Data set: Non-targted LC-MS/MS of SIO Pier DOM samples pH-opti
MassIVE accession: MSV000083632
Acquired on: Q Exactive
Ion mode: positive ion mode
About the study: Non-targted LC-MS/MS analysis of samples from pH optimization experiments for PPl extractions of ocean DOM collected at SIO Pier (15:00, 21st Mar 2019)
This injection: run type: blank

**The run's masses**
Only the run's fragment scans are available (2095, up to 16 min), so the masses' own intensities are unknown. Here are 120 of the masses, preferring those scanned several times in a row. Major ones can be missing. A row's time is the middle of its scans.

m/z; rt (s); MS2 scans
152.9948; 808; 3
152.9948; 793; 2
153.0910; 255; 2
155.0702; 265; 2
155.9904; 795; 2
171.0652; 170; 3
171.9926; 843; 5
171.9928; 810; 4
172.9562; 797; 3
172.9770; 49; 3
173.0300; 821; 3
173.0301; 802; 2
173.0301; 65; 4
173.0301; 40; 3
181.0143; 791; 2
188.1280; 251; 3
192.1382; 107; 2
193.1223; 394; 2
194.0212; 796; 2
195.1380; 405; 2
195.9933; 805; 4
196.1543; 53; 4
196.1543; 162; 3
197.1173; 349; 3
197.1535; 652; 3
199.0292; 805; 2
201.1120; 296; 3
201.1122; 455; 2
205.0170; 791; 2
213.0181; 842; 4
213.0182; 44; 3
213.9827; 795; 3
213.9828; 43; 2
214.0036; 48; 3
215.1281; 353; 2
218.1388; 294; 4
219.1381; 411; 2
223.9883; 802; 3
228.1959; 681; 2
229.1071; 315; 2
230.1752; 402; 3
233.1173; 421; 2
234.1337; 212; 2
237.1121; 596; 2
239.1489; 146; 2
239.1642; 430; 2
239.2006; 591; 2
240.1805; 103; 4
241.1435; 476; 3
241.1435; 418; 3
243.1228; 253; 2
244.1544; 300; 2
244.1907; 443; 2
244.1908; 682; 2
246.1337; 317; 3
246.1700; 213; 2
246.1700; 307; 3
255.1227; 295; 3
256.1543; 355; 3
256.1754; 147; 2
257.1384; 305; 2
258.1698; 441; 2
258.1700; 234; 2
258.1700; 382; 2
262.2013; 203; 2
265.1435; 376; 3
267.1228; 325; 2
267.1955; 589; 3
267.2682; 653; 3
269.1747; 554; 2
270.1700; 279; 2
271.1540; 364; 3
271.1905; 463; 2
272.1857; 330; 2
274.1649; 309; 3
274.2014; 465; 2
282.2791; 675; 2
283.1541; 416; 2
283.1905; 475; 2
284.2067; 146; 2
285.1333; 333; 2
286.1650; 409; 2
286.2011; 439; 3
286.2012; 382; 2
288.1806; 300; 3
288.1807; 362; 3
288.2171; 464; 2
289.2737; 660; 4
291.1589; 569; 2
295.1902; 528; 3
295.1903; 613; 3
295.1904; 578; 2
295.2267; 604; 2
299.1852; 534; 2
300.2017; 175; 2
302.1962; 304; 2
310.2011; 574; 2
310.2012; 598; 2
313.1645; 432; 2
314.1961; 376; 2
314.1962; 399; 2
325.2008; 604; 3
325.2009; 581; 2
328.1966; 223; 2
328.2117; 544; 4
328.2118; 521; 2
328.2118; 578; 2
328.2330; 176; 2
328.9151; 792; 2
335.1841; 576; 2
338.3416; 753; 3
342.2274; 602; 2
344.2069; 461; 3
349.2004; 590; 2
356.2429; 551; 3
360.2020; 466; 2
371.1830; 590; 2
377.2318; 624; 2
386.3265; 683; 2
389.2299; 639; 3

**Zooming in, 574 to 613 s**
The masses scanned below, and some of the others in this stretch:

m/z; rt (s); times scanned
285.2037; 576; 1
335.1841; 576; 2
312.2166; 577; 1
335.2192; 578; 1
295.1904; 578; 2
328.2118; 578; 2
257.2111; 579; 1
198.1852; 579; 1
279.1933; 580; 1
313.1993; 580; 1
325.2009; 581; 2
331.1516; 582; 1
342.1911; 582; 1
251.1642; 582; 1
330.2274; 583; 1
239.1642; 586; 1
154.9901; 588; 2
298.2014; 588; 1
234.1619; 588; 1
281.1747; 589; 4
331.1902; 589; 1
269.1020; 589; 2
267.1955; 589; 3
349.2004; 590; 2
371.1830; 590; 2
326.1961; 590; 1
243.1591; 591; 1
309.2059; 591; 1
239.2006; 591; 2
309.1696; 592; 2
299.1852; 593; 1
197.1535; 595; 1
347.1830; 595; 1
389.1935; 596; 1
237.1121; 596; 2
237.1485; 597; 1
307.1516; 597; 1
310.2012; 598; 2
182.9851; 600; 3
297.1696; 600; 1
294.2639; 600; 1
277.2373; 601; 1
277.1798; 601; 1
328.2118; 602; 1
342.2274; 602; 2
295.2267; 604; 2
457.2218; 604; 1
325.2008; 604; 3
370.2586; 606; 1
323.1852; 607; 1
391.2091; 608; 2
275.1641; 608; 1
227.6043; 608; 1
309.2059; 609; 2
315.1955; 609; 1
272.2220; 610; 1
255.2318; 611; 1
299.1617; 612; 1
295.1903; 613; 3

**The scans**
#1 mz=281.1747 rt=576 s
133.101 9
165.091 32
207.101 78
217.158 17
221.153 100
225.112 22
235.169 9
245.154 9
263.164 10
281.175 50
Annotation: Likely formula C16H24O4 ([M+H]+, ion C16H25O4+).
Annotated peaks:
281.175: C16H25O4+ precursor
263.164: C16H23O3+
245.154: C16H21O2+
235.169: C15H23O2+
225.112: C12H17O4+
221.153: C14H21O2+
217.158: C15H21O+
207.101: C12H15O3+
165.091: C10H13O2+
133.101: C10H13+

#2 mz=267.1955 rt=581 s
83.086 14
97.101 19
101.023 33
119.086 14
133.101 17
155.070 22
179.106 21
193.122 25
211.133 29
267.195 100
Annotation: The ion is C16H27O3+.
Annotated peaks:
267.195: C16H27O3+ precursor
211.133: C12H19O3+
193.122: C12H17O2+
179.106: C11H15O2+
155.070: C8H11O3+
133.101: C10H13+
119.086: C9H11+
101.023: C4H5O3+
97.101: C7H13+
83.086: C6H11+

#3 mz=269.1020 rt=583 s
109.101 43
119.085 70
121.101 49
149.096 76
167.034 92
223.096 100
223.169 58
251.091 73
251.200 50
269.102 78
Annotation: The ion is C13H17O6+.
Annotated peaks:
269.102: C13H17O6+ precursor
251.091: C13H15O5+
223.096: C12H15O4+
167.034: C8H7O4+
149.096: C10H13O+
121.101: C9H13+
119.085: C9H11+
109.101: C8H13+

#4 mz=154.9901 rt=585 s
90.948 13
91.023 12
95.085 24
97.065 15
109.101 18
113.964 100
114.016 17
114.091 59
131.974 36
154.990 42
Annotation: Probably not a sample metabolite as such: iron adduct ion, FeC4H7N2O+.

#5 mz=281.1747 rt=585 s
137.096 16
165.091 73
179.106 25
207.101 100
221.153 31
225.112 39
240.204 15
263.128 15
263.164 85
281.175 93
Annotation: The ion is C16H25O4+.
Annotated peaks:
281.175: C16H25O4+ precursor
263.164: C16H23O3+
225.112: C12H17O4+
221.153: C14H21O2+
207.101: C12H15O3+
179.106: C11H15O2+
165.091: C10H13O2+
137.096: C9H13O+

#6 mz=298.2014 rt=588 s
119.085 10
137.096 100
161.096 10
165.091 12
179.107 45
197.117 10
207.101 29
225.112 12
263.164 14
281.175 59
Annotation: The ion is C16H28NO4+.
Annotated peaks:
281.175: C16H25O4+
263.164: C16H23O3+
225.112: C12H17O4+
197.117: C11H17O3+
179.107: C11H15O2+
165.091: C10H13O2+
161.096: C11H13O+
137.096: C9H13O+
119.085: C9H11+

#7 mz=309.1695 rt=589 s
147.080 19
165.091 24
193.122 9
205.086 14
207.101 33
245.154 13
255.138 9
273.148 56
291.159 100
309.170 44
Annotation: Likely formula C17H24O5 ([M+H]+, ion C17H25O5+).
Annotated peaks:
309.170: C17H25O5+ precursor
291.159: C17H23O4+
273.148: C17H21O3+
255.138: C17H19O2+
245.154: C16H21O2+
207.101: C12H15O3+
205.086: C12H13O3+
193.122: C12H17O2+
165.091: C10H13O2+
147.080: C10H11O+

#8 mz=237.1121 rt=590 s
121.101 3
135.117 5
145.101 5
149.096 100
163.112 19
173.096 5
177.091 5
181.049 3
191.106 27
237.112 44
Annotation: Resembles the [M+H]+ spectrum of 3-hydroxy-3,5a,9-trimethyl-3a,4,5,9b-tetrahydrobenzo[g][1]benzofuran-2,8-dione (CC1=C2C3OC(=O)C(C)(O)C3CCC2(C)C=CC1=O, m/z 263.1278); the precursor differs by -C2H2. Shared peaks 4, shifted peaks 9. Likely C13H16O4, observed as [M+H]+. Treat the relationship as a lead only.
Annotated peaks:
237.112: C13H17O4+ precursor
191.106: C12H15O2+
173.096: C12H13O+
163.112: C11H15O+
149.096: C10H13O+
145.101: C11H13+
121.101: C9H13+

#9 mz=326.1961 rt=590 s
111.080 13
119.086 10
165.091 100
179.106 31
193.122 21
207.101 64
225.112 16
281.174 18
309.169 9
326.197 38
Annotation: The ion is C17H28NO5+.
Annotated peaks:
326.197: C17H28NO5+ precursor
309.169: C17H25O5+
281.174: C16H25O4+
225.112: C12H17O4+
207.101: C12H15O3+
193.122: C12H17O2+
179.106: C11H15O2+
165.091: C10H13O2+
119.086: C9H11+
111.080: C7H11O+

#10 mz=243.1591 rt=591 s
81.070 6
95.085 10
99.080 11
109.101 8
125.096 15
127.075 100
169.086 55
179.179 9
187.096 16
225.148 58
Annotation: Likely formula C13H22O4 ([M+H]+, ion C13H23O4+).
Annotated peaks:
225.148: C13H21O3+
187.096: C9H15O4+
169.086: C9H13O3+
127.075: C7H11O2+
125.096: C8H13O+
109.101: C8H13+
99.080: C6H11O+
95.085: C7H11+
81.070: C6H9+

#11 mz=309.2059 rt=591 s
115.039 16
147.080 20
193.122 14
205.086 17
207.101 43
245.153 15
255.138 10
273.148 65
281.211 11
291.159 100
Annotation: Ion formula probably C18H29O4+. Much of the strong signal is not assigned to this ion.

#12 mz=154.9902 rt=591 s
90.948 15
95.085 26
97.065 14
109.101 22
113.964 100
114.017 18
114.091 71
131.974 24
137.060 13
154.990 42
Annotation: Probably not a sample metabolite as such: iron adduct ion, FeC4H7N2O+.

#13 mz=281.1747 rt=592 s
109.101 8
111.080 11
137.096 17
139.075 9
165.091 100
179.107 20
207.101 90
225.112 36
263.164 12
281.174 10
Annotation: The ion is C16H25O4+.
Annotated peaks:
281.174: C16H25O4+ precursor
263.164: C16H23O3+
225.112: C12H17O4+
207.101: C12H15O3+
179.107: C11H15O2+
165.091: C10H13O2+
139.075: C8H11O2+
137.096: C9H13O+
111.080: C7H11O+
109.101: C8H13+

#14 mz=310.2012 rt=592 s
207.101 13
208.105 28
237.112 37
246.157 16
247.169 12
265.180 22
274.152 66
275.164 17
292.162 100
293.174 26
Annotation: Ion formula probably C17H28NO4+. Much of the strong signal is not assigned to this ion.

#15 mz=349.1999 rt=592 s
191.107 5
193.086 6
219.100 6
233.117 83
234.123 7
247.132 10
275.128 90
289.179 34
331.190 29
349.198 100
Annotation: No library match. Formula candidates: C20H29O5+, score 0.81. Assuming C20H29O5+: peaks explained: 331.190 C20H27O4+, 289.179 C18H25O3+, 275.128 C16H19O4+, 247.132 C15H19O3+, 233.117 C14H17O3+, 219.100 C13H15O3+, 193.086 C11H13O3+, 191.107 C12H15O2+. Mass differences fit H2O to 331.190, C2H4O2 to 289.179.

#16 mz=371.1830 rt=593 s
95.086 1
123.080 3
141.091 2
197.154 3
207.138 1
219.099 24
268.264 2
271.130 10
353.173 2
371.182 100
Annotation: Ion formula probably C20H28NaO5+.
Annotated peaks:
371.182: C20H28NaO5+ precursor
353.173: C20H26NaO4+
271.130: C15H20NaO3+
219.099: C11H16NaO3+
207.138: C13H19O2+
197.154: C12H21O2+
141.091: C8H13O2+
95.086: C7H11+

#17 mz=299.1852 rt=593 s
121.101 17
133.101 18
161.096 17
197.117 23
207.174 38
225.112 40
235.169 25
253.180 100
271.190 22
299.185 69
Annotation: The ion is C16H27O5+.
Annotated peaks:
299.185: C16H27O5+ precursor
271.190: C15H27O4+
253.180: C15H25O3+
235.169: C15H23O2+
225.112: C12H17O4+
207.174: C14H23O+
197.117: C11H17O3+
161.096: C11H13O+
133.101: C10H13+
121.101: C9H13+

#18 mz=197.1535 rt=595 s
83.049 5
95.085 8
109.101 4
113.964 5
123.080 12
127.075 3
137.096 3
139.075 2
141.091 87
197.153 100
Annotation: The ion is C12H21O2+.
Annotated peaks:
197.153: C12H21O2+ precursor
141.091: C8H13O2+
109.101: C8H13+
95.085: C7H11+
83.049: C5H7O+

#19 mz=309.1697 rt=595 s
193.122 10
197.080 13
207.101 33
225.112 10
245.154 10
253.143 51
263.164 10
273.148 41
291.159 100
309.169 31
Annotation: Likely formula C17H24O5 ([M+H]+, ion C17H25O5+). This scan alone may not settle the call.
Annotated peaks:
309.169: C17H25O5+ precursor
291.159: C17H23O4+
273.148: C17H21O3+
263.164: C16H23O3+
253.143: C14H21O4+
245.154: C16H21O2+
225.112: C12H17O4+
207.101: C12H15O3+
197.080: C10H13O4+
193.122: C12H17O2+

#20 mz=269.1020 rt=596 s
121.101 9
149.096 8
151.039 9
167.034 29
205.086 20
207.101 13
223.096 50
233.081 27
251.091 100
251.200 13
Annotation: The ion is C13H17O6+.
Annotated peaks:
251.091: C13H15O5+
233.081: C13H13O4+
223.096: C12H15O4+
207.101: C12H15O3+
205.086: C12H13O3+
167.034: C8H7O4+
151.039: C8H7O3+
149.096: C10H13O+
121.101: C9H13+

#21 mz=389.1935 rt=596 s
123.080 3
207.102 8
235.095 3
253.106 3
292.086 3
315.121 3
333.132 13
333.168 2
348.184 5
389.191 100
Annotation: Ion formula probably C20H30NaO6+.
Annotated peaks:
389.191: C20H30NaO6+ precursor
333.132: C16H22NaO6+
253.106: C13H17O5+
207.102: C12H15O3+

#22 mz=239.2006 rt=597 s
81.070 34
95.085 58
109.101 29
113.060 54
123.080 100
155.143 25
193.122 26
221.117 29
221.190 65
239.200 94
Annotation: The ion is C15H27O2+.
Annotated peaks:
239.200: C15H27O2+ precursor
221.190: C15H25O+
155.143: C10H19O+
113.060: C6H9O2+
109.101: C8H13+
95.085: C7H11+
81.070: C6H9+

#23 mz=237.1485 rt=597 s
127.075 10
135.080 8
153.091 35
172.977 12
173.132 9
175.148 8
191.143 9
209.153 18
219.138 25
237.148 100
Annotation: The ion is C14H21O3+.
Annotated peaks:
237.148: C14H21O3+ precursor
219.138: C14H19O2+
209.153: C13H21O2+
191.143: C13H19O+
175.148: C13H19+
173.132: C13H17+
153.091: C9H13O2+
135.080: C9H11O+
127.075: C7H11O2+

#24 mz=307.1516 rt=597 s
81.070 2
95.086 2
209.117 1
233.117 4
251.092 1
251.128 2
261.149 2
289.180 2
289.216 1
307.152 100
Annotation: Ion formula probably C15H24NaO5+.
Annotated peaks:
307.152: C15H24NaO5+ precursor
251.128: C14H19O4+
233.117: C14H17O3+
209.117: C12H17O3+
95.086: C7H11+
81.070: C6H9+

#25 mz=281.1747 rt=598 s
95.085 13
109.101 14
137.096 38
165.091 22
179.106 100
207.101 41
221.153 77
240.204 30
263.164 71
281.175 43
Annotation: The ion is C16H25O4+.
Annotated peaks:
281.175: C16H25O4+ precursor
263.164: C16H23O3+
221.153: C14H21O2+
207.101: C12H15O3+
179.106: C11H15O2+
165.091: C10H13O2+
137.096: C9H13O+
109.101: C8H13+
95.085: C7H11+

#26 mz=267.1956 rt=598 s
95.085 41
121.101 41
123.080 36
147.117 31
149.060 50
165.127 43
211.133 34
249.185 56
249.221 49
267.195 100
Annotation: The ion is C16H27O3+.
Annotated peaks:
267.195: C16H27O3+ precursor
249.185: C16H25O2+
211.133: C12H19O3+
165.127: C11H17O+
147.117: C11H15+
121.101: C9H13+
95.085: C7H11+

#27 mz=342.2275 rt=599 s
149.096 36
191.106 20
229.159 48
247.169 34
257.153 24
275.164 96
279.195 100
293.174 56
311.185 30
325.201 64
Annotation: Likely formula C18H28O5 ([M+NH4]+, ion C18H32NO5+).
Annotated peaks:
325.201: C18H29O5+
311.185: C17H27O5+
293.174: C17H25O4+
279.195: C17H27O3+
275.164: C17H23O3+
257.153: C17H21O2+
247.169: C16H23O2+
229.159: C16H21O+
149.096: C10H13O+

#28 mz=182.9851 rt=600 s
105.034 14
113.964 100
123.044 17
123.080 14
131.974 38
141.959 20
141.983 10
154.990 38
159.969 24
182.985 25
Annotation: Probably not a sample metabolite as such: iron adduct ion, FeC5H7N2O2+. This scan alone may not settle the call.

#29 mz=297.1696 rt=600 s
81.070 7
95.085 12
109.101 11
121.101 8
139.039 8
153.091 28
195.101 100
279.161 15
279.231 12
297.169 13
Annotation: Likely formula C16H24O5 ([M+H]+, ion C16H25O5+).
Annotated peaks:
297.169: C16H25O5+ precursor
195.101: C11H15O3+
153.091: C9H13O2+
139.039: C7H7O3+
121.101: C9H13+
109.101: C8H13+
95.085: C7H11+
81.070: C6H9+

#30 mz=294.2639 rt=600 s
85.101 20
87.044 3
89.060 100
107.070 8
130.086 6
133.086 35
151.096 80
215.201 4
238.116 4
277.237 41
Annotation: Likely formula C15H32O4 ([M+NH4]+, ion C15H36NO4+). Likely class: Organooxygen compounds.
Candidates for C15H32O4 [M+NH4]+, with the chance of each:
2-[2-(2-nonoxyethoxy)ethoxy]ethanol, CCCCCCCCCOCCOCCOCCO, p=0.45
2-[2-[2-(7-methyloctoxy)ethoxy]ethoxy]ethanol, CC(C)CCCCCCOCCOCCOCCO, p=0.04
something else, p=0.51
Annotated peaks:
277.237: C15H33O4+
151.096: C6H15O4+
107.070: C4H11O3+
85.101: C6H13+

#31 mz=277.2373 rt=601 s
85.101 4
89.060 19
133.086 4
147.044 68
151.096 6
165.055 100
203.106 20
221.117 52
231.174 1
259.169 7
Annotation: Appears at about the same time as scan 30, and together they fit one molecule, C15H32O4, as [M+NH4]+ there and [M+H]+ here. So this ion is probably C15H33O4+.

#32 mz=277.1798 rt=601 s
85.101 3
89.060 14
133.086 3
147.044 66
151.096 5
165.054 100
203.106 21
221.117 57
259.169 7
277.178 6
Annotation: The ion is C17H25O3+.
Annotated peaks:
277.178: C17H25O3+ precursor
259.169: C17H23O2+
221.117: C13H17O3+
203.106: C13H15O2+
165.054: C9H9O3+
147.044: C9H7O2+

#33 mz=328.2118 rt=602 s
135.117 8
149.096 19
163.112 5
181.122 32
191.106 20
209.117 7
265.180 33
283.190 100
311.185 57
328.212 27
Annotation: Likely formula C17H26O5 ([M+NH4]+, ion C17H30NO5+).
Annotated peaks:
328.212: C17H30NO5+ precursor
311.185: C17H27O5+
283.190: C16H27O4+
265.180: C16H25O3+
209.117: C12H17O3+
181.122: C11H17O2+
163.112: C11H15O+
149.096: C10H13O+
135.117: C10H15+

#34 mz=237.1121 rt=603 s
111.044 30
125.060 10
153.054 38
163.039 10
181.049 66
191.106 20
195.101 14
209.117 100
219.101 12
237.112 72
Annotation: The ion is C13H17O4+.
Annotated peaks:
237.112: C13H17O4+ precursor
219.101: C13H15O3+
209.117: C12H17O3+
195.101: C11H15O3+
191.106: C12H15O2+
181.049: C9H9O4+
163.039: C9H7O3+
153.054: C8H9O3+
125.060: C7H9O2+
111.044: C6H7O2+

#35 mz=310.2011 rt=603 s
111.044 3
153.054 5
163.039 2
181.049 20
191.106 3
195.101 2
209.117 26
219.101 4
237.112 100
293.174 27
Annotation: The ion is C17H28NO4+.
Annotated peaks:
293.174: C17H25O4+
237.112: C13H17O4+
209.117: C12H17O3+
181.049: C9H9O4+
153.054: C8H9O3+

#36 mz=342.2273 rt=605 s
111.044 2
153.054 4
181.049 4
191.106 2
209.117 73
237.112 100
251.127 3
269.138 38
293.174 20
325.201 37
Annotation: Likely formula C18H28O5 ([M+NH4]+, ion C18H32NO5+).
Annotated peaks:
325.201: C18H29O5+
293.174: C17H25O4+
269.138: C14H21O5+
209.117: C12H17O3+

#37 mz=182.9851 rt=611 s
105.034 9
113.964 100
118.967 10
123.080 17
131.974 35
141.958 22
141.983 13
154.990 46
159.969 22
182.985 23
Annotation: Probably not a sample metabolite as such: iron adduct ion, FeC5H7N2O2+.

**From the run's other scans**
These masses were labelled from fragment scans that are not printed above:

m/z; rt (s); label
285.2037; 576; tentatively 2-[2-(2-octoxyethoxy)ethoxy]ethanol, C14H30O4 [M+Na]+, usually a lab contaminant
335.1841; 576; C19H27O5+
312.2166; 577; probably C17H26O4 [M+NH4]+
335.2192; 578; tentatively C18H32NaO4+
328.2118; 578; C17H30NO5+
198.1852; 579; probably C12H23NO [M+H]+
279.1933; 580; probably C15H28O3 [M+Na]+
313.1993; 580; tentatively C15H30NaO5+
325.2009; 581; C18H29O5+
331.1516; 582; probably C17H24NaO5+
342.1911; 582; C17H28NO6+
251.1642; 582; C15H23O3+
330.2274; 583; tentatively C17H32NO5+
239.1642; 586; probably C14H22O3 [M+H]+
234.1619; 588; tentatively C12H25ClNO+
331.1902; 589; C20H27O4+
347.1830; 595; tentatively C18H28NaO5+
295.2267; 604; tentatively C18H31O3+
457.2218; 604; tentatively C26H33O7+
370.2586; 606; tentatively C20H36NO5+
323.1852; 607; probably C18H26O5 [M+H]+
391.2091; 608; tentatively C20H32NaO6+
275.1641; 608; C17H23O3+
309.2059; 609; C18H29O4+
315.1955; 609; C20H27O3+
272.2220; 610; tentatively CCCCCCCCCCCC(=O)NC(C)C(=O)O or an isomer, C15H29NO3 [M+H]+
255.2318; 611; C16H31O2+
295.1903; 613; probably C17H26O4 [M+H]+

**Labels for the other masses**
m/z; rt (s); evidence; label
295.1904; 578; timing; probably [M+H]+ of the molecule that gives 312.2166 (C17H26O4)
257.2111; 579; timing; probably [M+H]+ of the molecule that gives 279.1933 (C15H28O3)
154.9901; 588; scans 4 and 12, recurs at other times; probably an iron adduct ion (perhaps background, or a peak's tail)
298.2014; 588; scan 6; C16H28NO4+
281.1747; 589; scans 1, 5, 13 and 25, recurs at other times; probably C16H24O4 [M+H]+ (perhaps background, or a peak's tail)
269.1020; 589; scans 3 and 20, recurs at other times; C13H17O6+ (perhaps background, or a peak's tail)
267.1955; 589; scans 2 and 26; C16H27O3+
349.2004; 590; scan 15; unlabelled
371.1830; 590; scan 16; tentatively C20H28NaO5+
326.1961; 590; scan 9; C17H28NO5+
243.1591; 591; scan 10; probably C13H22O4 [M+H]+
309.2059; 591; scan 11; tentatively C18H29O4+ (the spectrum may be mixed)
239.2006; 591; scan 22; C15H27O2+
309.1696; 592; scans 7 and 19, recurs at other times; probably C17H24O5 [M+H]+ (perhaps background, or a peak's tail)
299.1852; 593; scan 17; C16H27O5+
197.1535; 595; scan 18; C12H21O2+
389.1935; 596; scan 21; tentatively C20H30NaO6+
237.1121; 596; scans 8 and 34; probably C13H16O4 [M+H]+
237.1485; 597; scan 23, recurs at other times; C14H21O3+ (perhaps background, or a peak's tail)
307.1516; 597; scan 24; tentatively C15H24NaO5+
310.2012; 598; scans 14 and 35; tentatively C17H28NO4+ (the spectrum may be mixed)
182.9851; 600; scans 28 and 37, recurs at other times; probably an iron adduct ion (perhaps background, or a peak's tail)
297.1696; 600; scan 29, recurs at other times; probably C16H24O5 [M+H]+ (perhaps background, or a peak's tail)
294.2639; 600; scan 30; probably C15H32O4 [M+NH4]+
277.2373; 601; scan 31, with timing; probably [M+H]+ of the molecule that gives 294.2639 (C15H32O4)
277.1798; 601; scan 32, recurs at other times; C17H25O3+ (perhaps background, or a peak's tail)
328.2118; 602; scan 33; probably C17H26O5 [M+NH4]+
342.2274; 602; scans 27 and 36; probably C18H28O5 [M+NH4]+
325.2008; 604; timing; probably [M+H]+ of the molecule that gives 342.2274 (C18H28O5)
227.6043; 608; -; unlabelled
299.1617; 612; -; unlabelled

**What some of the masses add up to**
- At 577 s, 2 masses probably come from one molecule, C17H26O4: 312.2166 [M+NH4]+ and 295.1904 [M+H]+.
- At 580 s, 2 masses probably come from one molecule, C15H28O3: 279.1933 [M+Na]+ and 257.2111 [M+H]+.
- At 600 s, 2 masses probably come from one molecule, C15H32O4: 294.2639 [M+NH4]+ and 277.2373 [M+H]+.
- At 602 s, 2 masses probably come from one molecule, C18H28O5: 342.2274 [M+NH4]+ and 325.2008 [M+H]+.